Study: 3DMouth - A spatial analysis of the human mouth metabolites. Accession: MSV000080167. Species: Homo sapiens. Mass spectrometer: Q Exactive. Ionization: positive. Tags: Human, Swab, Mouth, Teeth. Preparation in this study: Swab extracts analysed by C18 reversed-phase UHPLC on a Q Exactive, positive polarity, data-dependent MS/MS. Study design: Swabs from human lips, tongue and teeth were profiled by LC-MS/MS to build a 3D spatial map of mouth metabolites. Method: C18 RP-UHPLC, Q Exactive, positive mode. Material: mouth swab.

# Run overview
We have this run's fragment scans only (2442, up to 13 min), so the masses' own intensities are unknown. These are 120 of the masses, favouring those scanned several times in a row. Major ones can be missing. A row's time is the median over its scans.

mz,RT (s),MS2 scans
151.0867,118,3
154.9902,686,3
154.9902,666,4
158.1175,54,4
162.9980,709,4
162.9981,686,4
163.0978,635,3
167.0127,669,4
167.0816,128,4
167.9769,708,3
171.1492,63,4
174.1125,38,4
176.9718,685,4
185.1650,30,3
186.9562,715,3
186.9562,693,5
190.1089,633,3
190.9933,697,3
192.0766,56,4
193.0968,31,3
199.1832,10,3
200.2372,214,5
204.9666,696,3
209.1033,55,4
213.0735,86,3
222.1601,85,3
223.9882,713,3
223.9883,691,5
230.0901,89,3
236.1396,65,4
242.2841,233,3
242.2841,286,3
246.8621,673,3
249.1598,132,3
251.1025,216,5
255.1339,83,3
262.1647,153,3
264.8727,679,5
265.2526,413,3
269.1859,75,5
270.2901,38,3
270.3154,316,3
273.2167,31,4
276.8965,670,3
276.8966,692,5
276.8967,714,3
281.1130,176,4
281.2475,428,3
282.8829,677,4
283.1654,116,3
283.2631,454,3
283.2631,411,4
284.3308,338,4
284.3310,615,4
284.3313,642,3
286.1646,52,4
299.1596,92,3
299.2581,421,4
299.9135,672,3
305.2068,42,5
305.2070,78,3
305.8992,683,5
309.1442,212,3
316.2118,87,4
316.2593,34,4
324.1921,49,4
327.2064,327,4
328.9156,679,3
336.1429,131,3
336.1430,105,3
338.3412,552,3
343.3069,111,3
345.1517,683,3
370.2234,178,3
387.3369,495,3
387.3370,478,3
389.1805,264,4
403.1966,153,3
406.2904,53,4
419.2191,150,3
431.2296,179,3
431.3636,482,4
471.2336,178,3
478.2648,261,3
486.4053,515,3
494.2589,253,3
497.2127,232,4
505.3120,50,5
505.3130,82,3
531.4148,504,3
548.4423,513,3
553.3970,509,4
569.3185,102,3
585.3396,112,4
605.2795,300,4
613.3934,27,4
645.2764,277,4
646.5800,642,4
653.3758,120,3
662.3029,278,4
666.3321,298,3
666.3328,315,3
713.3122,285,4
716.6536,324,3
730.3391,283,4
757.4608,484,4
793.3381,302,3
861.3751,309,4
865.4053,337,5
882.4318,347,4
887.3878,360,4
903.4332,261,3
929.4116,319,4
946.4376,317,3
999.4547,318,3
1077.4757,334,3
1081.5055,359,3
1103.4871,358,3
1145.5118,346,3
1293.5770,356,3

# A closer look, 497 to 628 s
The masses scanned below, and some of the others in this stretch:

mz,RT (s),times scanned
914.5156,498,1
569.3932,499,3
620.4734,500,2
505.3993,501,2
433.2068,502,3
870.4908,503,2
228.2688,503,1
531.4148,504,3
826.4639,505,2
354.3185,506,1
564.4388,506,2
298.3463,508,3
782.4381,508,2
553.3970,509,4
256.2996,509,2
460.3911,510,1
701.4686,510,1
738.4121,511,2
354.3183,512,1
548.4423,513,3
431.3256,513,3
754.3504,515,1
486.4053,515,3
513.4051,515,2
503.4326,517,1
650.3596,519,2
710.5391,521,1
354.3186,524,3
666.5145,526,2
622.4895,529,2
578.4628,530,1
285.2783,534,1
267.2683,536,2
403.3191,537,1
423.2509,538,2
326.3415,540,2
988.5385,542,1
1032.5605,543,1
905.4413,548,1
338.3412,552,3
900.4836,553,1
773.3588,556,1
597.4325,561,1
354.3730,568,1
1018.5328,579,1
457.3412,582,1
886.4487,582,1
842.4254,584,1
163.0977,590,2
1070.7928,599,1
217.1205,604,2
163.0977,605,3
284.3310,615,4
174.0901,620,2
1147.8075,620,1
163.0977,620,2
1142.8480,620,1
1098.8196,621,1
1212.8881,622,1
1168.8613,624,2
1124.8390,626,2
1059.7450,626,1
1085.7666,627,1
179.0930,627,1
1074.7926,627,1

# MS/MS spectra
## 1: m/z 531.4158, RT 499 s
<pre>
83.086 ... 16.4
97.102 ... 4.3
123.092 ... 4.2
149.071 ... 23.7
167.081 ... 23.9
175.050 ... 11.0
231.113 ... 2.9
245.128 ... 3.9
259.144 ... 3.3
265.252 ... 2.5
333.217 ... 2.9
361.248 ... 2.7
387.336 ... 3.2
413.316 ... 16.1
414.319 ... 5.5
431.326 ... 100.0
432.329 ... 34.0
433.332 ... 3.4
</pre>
C32H55N2O4+; most likely C32H54N2O4 as [M+H]+. No structure assigned. Estimated probability 0.90.
Peak assignments:
- 83.086 = C6H11+
- 97.102 = C7H13+
- 123.092 = C7H11N2+
- 149.071 = C8H9N2O+
- 167.081 = C8H11N2O2+
- 175.050 = C9H7N2O2+
- 413.316 = C26H41N2O2+
- 431.326 = C26H43N2O3+

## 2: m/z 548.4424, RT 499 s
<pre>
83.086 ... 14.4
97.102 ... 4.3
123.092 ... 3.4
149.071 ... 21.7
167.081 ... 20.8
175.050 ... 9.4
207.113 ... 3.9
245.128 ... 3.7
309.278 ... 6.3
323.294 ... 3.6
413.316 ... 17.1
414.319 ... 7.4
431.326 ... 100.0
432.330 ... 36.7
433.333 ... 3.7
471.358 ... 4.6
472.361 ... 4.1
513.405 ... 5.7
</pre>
C32H58N3O4+; most likely C32H54N2O4 as [M+NH4]+. No structure assigned. Estimated probability 0.91.
Peak assignments:
- 83.086 = C6H11+
- 97.102 = C7H13+
- 149.071 = C8H9N2O+
- 167.081 = C8H11N2O2+
- 175.050 = C9H7N2O2+
- 309.278 = C20H37O2+
- 431.326 = C26H43N2O3+
- 471.358 = C29H47N2O3+
- 513.405 = C32H53N2O3+ (H2O + NH3 lost)

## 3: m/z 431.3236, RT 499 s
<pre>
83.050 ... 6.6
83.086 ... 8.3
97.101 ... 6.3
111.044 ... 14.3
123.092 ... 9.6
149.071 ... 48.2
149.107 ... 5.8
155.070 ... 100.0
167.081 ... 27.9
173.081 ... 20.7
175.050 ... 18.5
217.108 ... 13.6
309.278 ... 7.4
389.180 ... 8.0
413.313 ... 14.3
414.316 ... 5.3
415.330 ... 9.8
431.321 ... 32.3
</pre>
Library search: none. Ranked ion formulas (unconfirmed): C21H43N4O5+, score 0.40. Neutral losses: H2O to 413.313. Fragments with one fitting formula: 149.107 C9H13N2+, 123.092 C7H11N2+, 97.101 C7H13+, 83.086 C6H11+.

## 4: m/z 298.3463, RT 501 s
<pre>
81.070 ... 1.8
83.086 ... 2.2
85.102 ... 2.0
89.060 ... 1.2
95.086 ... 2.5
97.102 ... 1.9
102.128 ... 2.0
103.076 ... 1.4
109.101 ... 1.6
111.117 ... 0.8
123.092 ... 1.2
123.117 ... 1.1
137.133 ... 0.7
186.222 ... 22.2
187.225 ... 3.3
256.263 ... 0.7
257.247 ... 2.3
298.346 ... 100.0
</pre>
The ion is C20H44N+. Estimated probability 0.97. Likely class: Organonitrogen compounds.
Peak assignments:
- 83.086 = C6H11+
- 85.102 = C6H13+
- 97.102 = C7H13+
- 102.128 = C6H16N+
- 186.222 = C12H28N+
- 298.346 = C20H44N+ precursor

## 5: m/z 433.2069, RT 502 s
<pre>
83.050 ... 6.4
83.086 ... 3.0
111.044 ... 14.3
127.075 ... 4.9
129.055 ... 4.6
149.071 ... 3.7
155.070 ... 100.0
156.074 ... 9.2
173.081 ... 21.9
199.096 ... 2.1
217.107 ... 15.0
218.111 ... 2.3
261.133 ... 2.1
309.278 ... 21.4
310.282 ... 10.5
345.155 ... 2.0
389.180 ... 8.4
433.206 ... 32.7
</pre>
[M+H]+ of C20H32O10; best candidate, uncertain: 1,4,7,14,17,20-hexaoxacyclohexacosane-8,13,21,26-tetrone, O=C1CCCCC(=O)OCCOCCOC(=O)CCCCC(=O)OCCOCCO1. Estimated probability 0.65. Likely class: Carboxylic acids and derivatives.
Ranked candidates for C20H32O10 [M+H]+:
- 1,4,7,14,17,20-hexaoxacyclohexacosane-8,13,21,26-tetrone, O=C1CCCCC(=O)OCCOCCOC(=O)CCCCC(=O)OCCOCCO1: 65%
- not listed: 35%
Peak assignments:
- 83.050 = C5H7O+
- 111.044 = C6H7O2+
- 127.075 = C7H11O2+
- 129.055 = C6H9O3+
- 173.081 = C8H13O4+
- 217.107 = C10H17O5+
- 389.180 = C18H29O9+ (C2H4O lost)
- 433.206 = C20H33O10+ precursor

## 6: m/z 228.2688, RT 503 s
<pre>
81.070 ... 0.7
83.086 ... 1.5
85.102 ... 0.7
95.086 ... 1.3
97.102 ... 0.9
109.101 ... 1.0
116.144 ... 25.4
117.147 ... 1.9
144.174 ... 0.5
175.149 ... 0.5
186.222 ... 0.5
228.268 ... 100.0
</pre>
The ion is C15H34N+. Estimated probability 0.98.
Peak assignments:
- 83.086 = C6H11+
- 116.144 = C7H18N+
- 228.268 = C15H34N+ precursor

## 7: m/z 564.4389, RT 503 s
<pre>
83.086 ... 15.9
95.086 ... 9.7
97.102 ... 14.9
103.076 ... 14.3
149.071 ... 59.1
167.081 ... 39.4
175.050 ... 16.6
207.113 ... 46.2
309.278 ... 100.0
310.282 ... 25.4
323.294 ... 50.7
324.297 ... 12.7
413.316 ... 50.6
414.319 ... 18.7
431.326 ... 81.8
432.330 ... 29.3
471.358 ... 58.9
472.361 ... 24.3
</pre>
Ion formula probably C32H58N3O5+. Another ion of the same compound would help confirm this. Estimated probability 0.61.
Peak assignments:
- 83.086 = C6H11+
- 95.086 = C7H11+
- 97.102 = C7H13+
- 103.076 = C5H11O2+
- 149.071 = C8H9N2O+
- 167.081 = C8H11N2O2+
- 175.050 = C9H7N2O2+
- 207.113 = C11H15N2O2+
- 323.294 = C21H39O2+
- 431.326 = C26H43N2O3+
- 471.358 = C29H47N2O3+

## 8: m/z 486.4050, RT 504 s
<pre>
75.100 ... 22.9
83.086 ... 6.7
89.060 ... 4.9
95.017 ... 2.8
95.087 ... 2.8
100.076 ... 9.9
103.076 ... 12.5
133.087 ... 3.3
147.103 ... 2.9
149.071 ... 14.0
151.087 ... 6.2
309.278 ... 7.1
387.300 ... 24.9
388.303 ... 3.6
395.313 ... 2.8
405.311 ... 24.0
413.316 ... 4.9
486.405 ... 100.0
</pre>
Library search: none. Formula: undetermined. Fragments with one fitting formula: 95.087 C7H11+, 89.060 C4H9O2+, 83.086 C6H11+. Possible markers: 89.060 (polyethylene glycol unit).

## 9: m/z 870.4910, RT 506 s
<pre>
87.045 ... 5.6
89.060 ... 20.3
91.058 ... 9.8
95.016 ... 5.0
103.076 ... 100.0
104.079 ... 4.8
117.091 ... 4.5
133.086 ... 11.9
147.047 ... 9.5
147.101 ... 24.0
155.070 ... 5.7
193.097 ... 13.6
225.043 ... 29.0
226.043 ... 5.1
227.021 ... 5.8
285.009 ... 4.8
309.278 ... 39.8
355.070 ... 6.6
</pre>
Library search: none. Formula: undetermined. Fragments with one fitting formula: 89.060 C4H9O2+, 87.045 C4H7O2+. Possible markers: 89.060 (polyethylene glycol unit).

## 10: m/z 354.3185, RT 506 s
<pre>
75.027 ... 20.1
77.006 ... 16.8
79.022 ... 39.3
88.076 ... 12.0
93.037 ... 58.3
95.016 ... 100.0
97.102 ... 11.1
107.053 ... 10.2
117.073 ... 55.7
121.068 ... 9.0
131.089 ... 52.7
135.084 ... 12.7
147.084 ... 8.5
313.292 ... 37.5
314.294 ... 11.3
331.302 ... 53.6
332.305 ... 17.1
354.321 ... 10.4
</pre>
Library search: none. Formula: undetermined. Fragments with one fitting formula: 97.102 C7H13+, 88.076 C4H10NO+.

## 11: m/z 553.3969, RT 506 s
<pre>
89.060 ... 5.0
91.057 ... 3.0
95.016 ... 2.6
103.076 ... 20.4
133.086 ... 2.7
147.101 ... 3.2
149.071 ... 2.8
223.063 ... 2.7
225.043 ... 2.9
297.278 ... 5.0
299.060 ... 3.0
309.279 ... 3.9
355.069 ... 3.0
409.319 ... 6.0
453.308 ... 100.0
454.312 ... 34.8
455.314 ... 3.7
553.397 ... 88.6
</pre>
Comes out with scan 1, and the two masses fit one molecule, C32H54N2O4, as [M+H]+ there and [M+Na]+ here. The ion is then C32H54N2NaO4+.
Peak assignments:
- 103.076 = C5H11O2+
- 297.278 = C19H37O2+
- 409.319 = C25H42N2NaO+
- 453.308 = C26H42N2NaO3+
- 553.397 = C32H54N2NaO4+ precursor

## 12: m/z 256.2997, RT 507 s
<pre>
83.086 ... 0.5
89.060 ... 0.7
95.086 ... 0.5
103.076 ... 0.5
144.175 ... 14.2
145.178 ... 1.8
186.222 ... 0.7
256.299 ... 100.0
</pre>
The ion is C17H38N+. Estimated probability 1.00.
Peak assignments:
- 144.175 = C9H22N+
- 186.222 = C12H28N+ (C5H10 lost)
- 256.299 = C17H38N+ precursor

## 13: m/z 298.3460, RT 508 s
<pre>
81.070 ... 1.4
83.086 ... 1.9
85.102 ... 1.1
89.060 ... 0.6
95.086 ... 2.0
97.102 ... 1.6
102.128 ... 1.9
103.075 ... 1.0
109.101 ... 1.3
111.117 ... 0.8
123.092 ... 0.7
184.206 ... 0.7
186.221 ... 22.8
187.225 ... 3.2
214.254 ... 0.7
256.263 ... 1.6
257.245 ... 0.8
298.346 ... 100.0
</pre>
The ion is C20H44N+. Estimated probability 0.97. Likely class: Organonitrogen compounds.
Peak assignments:
- 83.086 = C6H11+
- 85.102 = C6H13+
- 97.102 = C7H13+
- 102.128 = C6H16N+
- 186.221 = C12H28N+
- 298.346 = C20H44N+ precursor

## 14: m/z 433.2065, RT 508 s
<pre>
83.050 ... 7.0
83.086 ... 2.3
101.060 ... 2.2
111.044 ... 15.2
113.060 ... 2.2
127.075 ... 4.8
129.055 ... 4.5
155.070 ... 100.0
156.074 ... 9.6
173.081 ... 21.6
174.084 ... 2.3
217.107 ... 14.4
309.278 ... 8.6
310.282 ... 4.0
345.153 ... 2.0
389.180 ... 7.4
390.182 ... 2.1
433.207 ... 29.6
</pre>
[M+H]+ of C20H32O10; best candidate, uncertain: 1,4,7,14,17,20-hexaoxacyclohexacosane-8,13,21,26-tetrone, O=C1CCCCC(=O)OCCOCCOC(=O)CCCCC(=O)OCCOCCO1. Estimated probability 0.67. Likely class: Carboxylic acids and derivatives.
Ranked candidates for C20H32O10 [M+H]+:
- 1,4,7,14,17,20-hexaoxacyclohexacosane-8,13,21,26-tetrone, O=C1CCCCC(=O)OCCOCCOC(=O)CCCCC(=O)OCCOCCO1: 67%
- not listed: 33%
Peak assignments:
- 83.050 = C5H7O+
- 111.044 = C6H7O2+
- 127.075 = C7H11O2+
- 129.055 = C6H9O3+
- 173.081 = C8H13O4+
- 217.107 = C10H17O5+
- 389.180 = C18H29O9+ (C2H4O lost)
- 433.207 = C20H33O10+ precursor

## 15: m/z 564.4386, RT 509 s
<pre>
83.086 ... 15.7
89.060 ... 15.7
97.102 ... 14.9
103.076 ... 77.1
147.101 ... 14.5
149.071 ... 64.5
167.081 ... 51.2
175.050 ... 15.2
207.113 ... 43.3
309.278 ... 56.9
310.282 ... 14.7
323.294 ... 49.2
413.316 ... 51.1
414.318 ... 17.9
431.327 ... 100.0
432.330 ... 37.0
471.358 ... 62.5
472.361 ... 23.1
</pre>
Ion formula probably C32H58N3O5+. Another ion of the same compound would help confirm this. Estimated probability 0.66.
Peak assignments:
- 83.086 = C6H11+
- 97.102 = C7H13+
- 103.076 = C5H11O2+
- 147.101 = C7H15O3+
- 149.071 = C8H9N2O+
- 167.081 = C8H11N2O2+
- 175.050 = C9H7N2O2+
- 207.113 = C11H15N2O2+
- 309.278 = C20H37O2+
- 323.294 = C21H39O2+
- 431.327 = C26H43N2O3+
- 471.358 = C29H47N2O3+

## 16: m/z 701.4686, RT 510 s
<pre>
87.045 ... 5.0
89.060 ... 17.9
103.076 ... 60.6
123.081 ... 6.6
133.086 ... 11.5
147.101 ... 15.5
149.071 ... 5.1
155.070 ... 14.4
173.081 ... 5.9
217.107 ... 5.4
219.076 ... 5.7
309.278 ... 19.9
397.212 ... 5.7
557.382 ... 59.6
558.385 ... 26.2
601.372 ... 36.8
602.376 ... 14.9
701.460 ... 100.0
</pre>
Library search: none. Formula: undetermined. Fragments with one fitting formula: 89.060 C4H9O2+, 87.045 C4H7O2+. Possible markers: 89.060 (polyethylene glycol unit).

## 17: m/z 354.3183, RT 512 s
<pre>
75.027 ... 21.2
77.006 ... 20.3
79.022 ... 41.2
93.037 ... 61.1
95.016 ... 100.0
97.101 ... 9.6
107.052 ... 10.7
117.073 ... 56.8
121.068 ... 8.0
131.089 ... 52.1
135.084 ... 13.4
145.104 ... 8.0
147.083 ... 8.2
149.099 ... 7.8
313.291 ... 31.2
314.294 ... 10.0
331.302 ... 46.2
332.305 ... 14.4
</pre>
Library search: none. Formula: undetermined. Fragments with one fitting formula: 97.101 C7H13+.

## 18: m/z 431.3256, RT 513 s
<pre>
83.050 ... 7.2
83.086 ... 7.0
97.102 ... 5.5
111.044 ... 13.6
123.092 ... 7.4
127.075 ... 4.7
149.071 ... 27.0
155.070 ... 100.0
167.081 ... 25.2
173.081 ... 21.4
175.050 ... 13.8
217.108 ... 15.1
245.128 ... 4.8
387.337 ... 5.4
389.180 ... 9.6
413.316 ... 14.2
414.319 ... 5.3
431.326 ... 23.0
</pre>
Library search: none. Ranked ion formulas (unconfirmed): C26H43N2O3+, score 0.70. If right, neutral C26H42N2O3, [M+H]+. If C26H43N2O3+: assigned ions: 413.316 C26H41N2O2+, 387.337 C25H43N2O+, 245.128 C14H17N2O2+, 175.050 C9H7N2O2+, 167.081 C8H11N2O2+, 149.071 C8H9N2O+, 127.075 C7H11O2+, 123.092 C7H11N2+, 111.044 C6H7O2+, 97.102 C7H13+, 83.086 C6H11+, 83.050 C5H7O+. Neutral losses: H2O to 413.316.

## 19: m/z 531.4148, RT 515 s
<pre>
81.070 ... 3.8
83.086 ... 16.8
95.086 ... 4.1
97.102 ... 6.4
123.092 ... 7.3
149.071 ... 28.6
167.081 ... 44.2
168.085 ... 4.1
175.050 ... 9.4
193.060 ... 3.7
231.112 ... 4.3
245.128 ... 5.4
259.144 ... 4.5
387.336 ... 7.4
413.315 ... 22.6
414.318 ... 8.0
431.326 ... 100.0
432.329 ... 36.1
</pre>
C32H55N2O4+; most likely C32H54N2O4 as [M+H]+. No structure assigned. Estimated probability 0.89.
Peak assignments:
- 83.086 = C6H11+
- 95.086 = C7H11+
- 97.102 = C7H13+
- 123.092 = C7H11N2+
- 149.071 = C8H9N2O+
- 167.081 = C8H11N2O2+
- 175.050 = C9H7N2O2+
- 231.112 = C13H15N2O2+
- 245.128 = C14H17N2O2+
- 259.144 = C15H19N2O2+
- 387.336 = C25H43N2O+
- 413.315 = C26H41N2O2+
- 431.326 = C26H43N2O3+

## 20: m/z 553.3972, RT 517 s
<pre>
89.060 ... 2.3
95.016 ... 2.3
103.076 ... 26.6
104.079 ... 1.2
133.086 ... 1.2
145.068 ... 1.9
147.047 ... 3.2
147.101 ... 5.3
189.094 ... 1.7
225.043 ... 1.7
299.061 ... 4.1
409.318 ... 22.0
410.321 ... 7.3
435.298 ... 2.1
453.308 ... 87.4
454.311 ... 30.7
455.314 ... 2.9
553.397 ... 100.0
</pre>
This mass peaks at the same time as that of scan 1, and the two masses fit one molecule, C32H54N2O4, as [M+H]+ there and [M+Na]+ here. That would make the ion C32H54N2NaO4+.
Peak assignments:
- 103.076 = C5H11O2+
- 147.101 = C7H15O3+
- 409.318 = C25H42N2NaO+
- 453.308 = C26H42N2NaO3+
- 553.397 = C32H54N2NaO4+ precursor

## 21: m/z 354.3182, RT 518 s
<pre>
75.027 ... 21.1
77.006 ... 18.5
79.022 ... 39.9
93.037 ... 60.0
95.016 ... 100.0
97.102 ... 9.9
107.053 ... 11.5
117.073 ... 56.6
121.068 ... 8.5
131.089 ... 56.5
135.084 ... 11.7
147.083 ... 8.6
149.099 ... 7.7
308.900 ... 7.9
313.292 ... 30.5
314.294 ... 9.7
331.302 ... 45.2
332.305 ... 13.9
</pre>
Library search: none. Formula: undetermined. Fragments with one fitting formula: 97.102 C7H13+.

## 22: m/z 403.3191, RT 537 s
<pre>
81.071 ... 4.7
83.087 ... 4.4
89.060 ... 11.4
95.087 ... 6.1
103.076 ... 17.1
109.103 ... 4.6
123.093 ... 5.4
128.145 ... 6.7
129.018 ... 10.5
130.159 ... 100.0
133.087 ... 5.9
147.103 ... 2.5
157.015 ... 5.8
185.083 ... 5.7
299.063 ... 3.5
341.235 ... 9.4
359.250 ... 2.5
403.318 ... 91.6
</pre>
Ion formula probably C21H43N2O5+. This spectrum alone may not be enough to confirm it. Estimated probability 0.60.
Peak assignments:
- 81.071 = C6H9+
- 83.087 = C6H11+
- 103.076 = C5H11O2+
- 129.018 = C5H5O4+
- 130.159 = C8H20N+
- 403.318 = C21H43N2O5+ precursor

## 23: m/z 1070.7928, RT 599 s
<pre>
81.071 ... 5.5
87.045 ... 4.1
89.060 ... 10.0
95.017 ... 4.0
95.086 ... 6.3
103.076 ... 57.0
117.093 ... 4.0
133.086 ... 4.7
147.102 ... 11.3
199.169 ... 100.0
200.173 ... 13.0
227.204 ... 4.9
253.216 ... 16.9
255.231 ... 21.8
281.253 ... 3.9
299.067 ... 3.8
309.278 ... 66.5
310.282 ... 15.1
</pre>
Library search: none. Formula: undetermined. Fragments with one fitting formula: 95.086 C7H11+, 89.060 C4H9O2+, 81.071 C6H9+.

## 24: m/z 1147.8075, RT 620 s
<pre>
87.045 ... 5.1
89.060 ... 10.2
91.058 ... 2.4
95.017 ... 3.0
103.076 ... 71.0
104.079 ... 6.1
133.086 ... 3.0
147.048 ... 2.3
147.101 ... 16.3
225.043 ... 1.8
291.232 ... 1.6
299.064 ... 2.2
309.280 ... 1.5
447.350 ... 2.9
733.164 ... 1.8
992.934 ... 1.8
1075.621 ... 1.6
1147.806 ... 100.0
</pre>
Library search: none. Formula: undetermined. Fragments with one fitting formula: 89.060 C4H9O2+, 87.045 C4H7O2+.

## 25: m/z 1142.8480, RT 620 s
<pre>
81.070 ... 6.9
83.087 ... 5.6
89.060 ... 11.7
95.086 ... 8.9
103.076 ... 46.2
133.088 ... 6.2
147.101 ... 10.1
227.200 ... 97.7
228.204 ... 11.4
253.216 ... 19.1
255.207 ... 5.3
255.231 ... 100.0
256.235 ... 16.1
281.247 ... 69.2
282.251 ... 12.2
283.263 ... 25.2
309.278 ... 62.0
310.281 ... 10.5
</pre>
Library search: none. Formula: undetermined. Fragments with one fitting formula: 95.086 C7H11+, 89.060 C4H9O2+, 81.070 C6H9+.

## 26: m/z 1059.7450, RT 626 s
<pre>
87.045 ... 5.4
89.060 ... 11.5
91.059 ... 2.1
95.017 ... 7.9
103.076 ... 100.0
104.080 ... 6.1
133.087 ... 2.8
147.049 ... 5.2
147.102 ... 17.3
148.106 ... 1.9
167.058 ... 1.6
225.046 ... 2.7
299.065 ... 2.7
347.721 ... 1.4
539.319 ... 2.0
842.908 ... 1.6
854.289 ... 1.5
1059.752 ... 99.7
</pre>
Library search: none. Formula: undetermined. Fragments with one fitting formula: 89.060 C4H9O2+, 87.045 C4H7O2+.

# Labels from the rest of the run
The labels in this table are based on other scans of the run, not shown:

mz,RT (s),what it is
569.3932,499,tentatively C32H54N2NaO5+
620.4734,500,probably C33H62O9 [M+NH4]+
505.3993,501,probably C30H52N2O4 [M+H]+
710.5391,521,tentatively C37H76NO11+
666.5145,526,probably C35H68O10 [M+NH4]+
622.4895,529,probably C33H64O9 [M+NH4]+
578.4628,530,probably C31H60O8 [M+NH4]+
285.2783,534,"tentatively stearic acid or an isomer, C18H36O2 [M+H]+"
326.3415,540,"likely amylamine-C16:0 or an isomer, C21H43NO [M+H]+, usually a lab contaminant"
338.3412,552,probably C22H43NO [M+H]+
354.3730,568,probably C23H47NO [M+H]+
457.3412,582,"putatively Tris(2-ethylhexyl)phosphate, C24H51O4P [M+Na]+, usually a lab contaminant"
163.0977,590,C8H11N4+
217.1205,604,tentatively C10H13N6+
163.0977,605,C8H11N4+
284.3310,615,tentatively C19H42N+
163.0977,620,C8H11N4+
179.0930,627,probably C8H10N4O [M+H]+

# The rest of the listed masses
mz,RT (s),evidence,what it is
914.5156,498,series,"probably an ethoxylated polymer, in a series 44.026 Da apart in neutral mass"
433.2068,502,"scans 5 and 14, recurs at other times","tentatively 1,4,7,14,17,20-hexaoxacyclohexacosane-8,13,21,26-tetrone, C20H32O10 [M+H]+, usually a lab contaminant (perhaps background, or a peak's tail)"
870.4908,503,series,"probably an ethoxylated polymer, in a series 44.026 Da apart in neutral mass"
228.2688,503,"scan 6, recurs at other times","C15H34N+ (perhaps background, or a peak's tail)"
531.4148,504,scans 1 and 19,probably C32H54N2O4 [M+H]+
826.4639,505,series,"probably an ethoxylated polymer, in a series 44.026 Da apart in neutral mass"
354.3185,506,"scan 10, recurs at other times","not assigned (perhaps background, or a peak's tail)"
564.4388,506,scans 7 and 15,tentatively C32H58N3O5+
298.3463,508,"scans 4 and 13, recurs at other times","C20H44N+ (perhaps background, or a peak's tail)"
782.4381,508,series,"probably an ethoxylated polymer, in a series 44.026 Da apart in neutral mass"
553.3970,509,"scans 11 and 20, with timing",probably [M+Na]+ of the molecule that gives 531.4148 (C32H54N2O4)
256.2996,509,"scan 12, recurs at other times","C17H38N+ (perhaps background, or a peak's tail)"
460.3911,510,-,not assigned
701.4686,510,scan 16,not assigned
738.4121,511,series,"probably an ethoxylated polymer, in a series 44.026 Da apart in neutral mass"
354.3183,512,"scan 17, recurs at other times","not assigned (perhaps background, or a peak's tail)"
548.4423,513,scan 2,probably C32H54N2O4 [M+NH4]+
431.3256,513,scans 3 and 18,not assigned
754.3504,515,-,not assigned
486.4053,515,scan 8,not assigned
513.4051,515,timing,probably [M+H-H2O]+ of the molecule that gives 548.4423 (C32H54N2O4)
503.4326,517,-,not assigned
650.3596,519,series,"probably an ethoxylated polymer, in a series 44.026 Da apart in neutral mass"
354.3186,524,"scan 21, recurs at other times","not assigned (perhaps background, or a peak's tail)"
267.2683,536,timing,probably [M+H-H2O]+ of the molecule that gives 285.2783 (tentatively stearic acid or an isomer)
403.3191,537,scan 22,tentatively C21H43N2O5+
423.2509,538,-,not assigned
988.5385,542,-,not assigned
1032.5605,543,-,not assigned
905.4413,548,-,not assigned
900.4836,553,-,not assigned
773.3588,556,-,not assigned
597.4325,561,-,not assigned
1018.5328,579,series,"probably an ethoxylated polymer, in a series 44.026 Da apart in neutral mass"
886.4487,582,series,"probably an ethoxylated polymer, in a series 44.026 Da apart in neutral mass"
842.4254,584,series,"probably an ethoxylated polymer, in a series 44.026 Da apart in neutral mass"
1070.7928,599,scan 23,not assigned
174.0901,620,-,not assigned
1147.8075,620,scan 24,not assigned
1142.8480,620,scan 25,not assigned
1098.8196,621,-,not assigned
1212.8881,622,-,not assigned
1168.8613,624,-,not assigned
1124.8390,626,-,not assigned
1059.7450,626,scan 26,not assigned
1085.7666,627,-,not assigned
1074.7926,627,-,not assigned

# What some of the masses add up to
- At 504 s, 2 masses probably come from one molecule, C32H54N2O4: 531.4148 [M+H]+ and 553.3970 [M+Na]+.
- At 513 s, 2 masses probably come from one molecule, C32H54N2O4: 548.4423 [M+NH4]+ and 513.4051 [M+H-H2O]+.
- At 534 s, 2 masses probably come from one molecule, tentatively stearic acid or an isomer (C18H36O2): 285.2783 [M+H]+ and 267.2683 [M+H-H2O]+.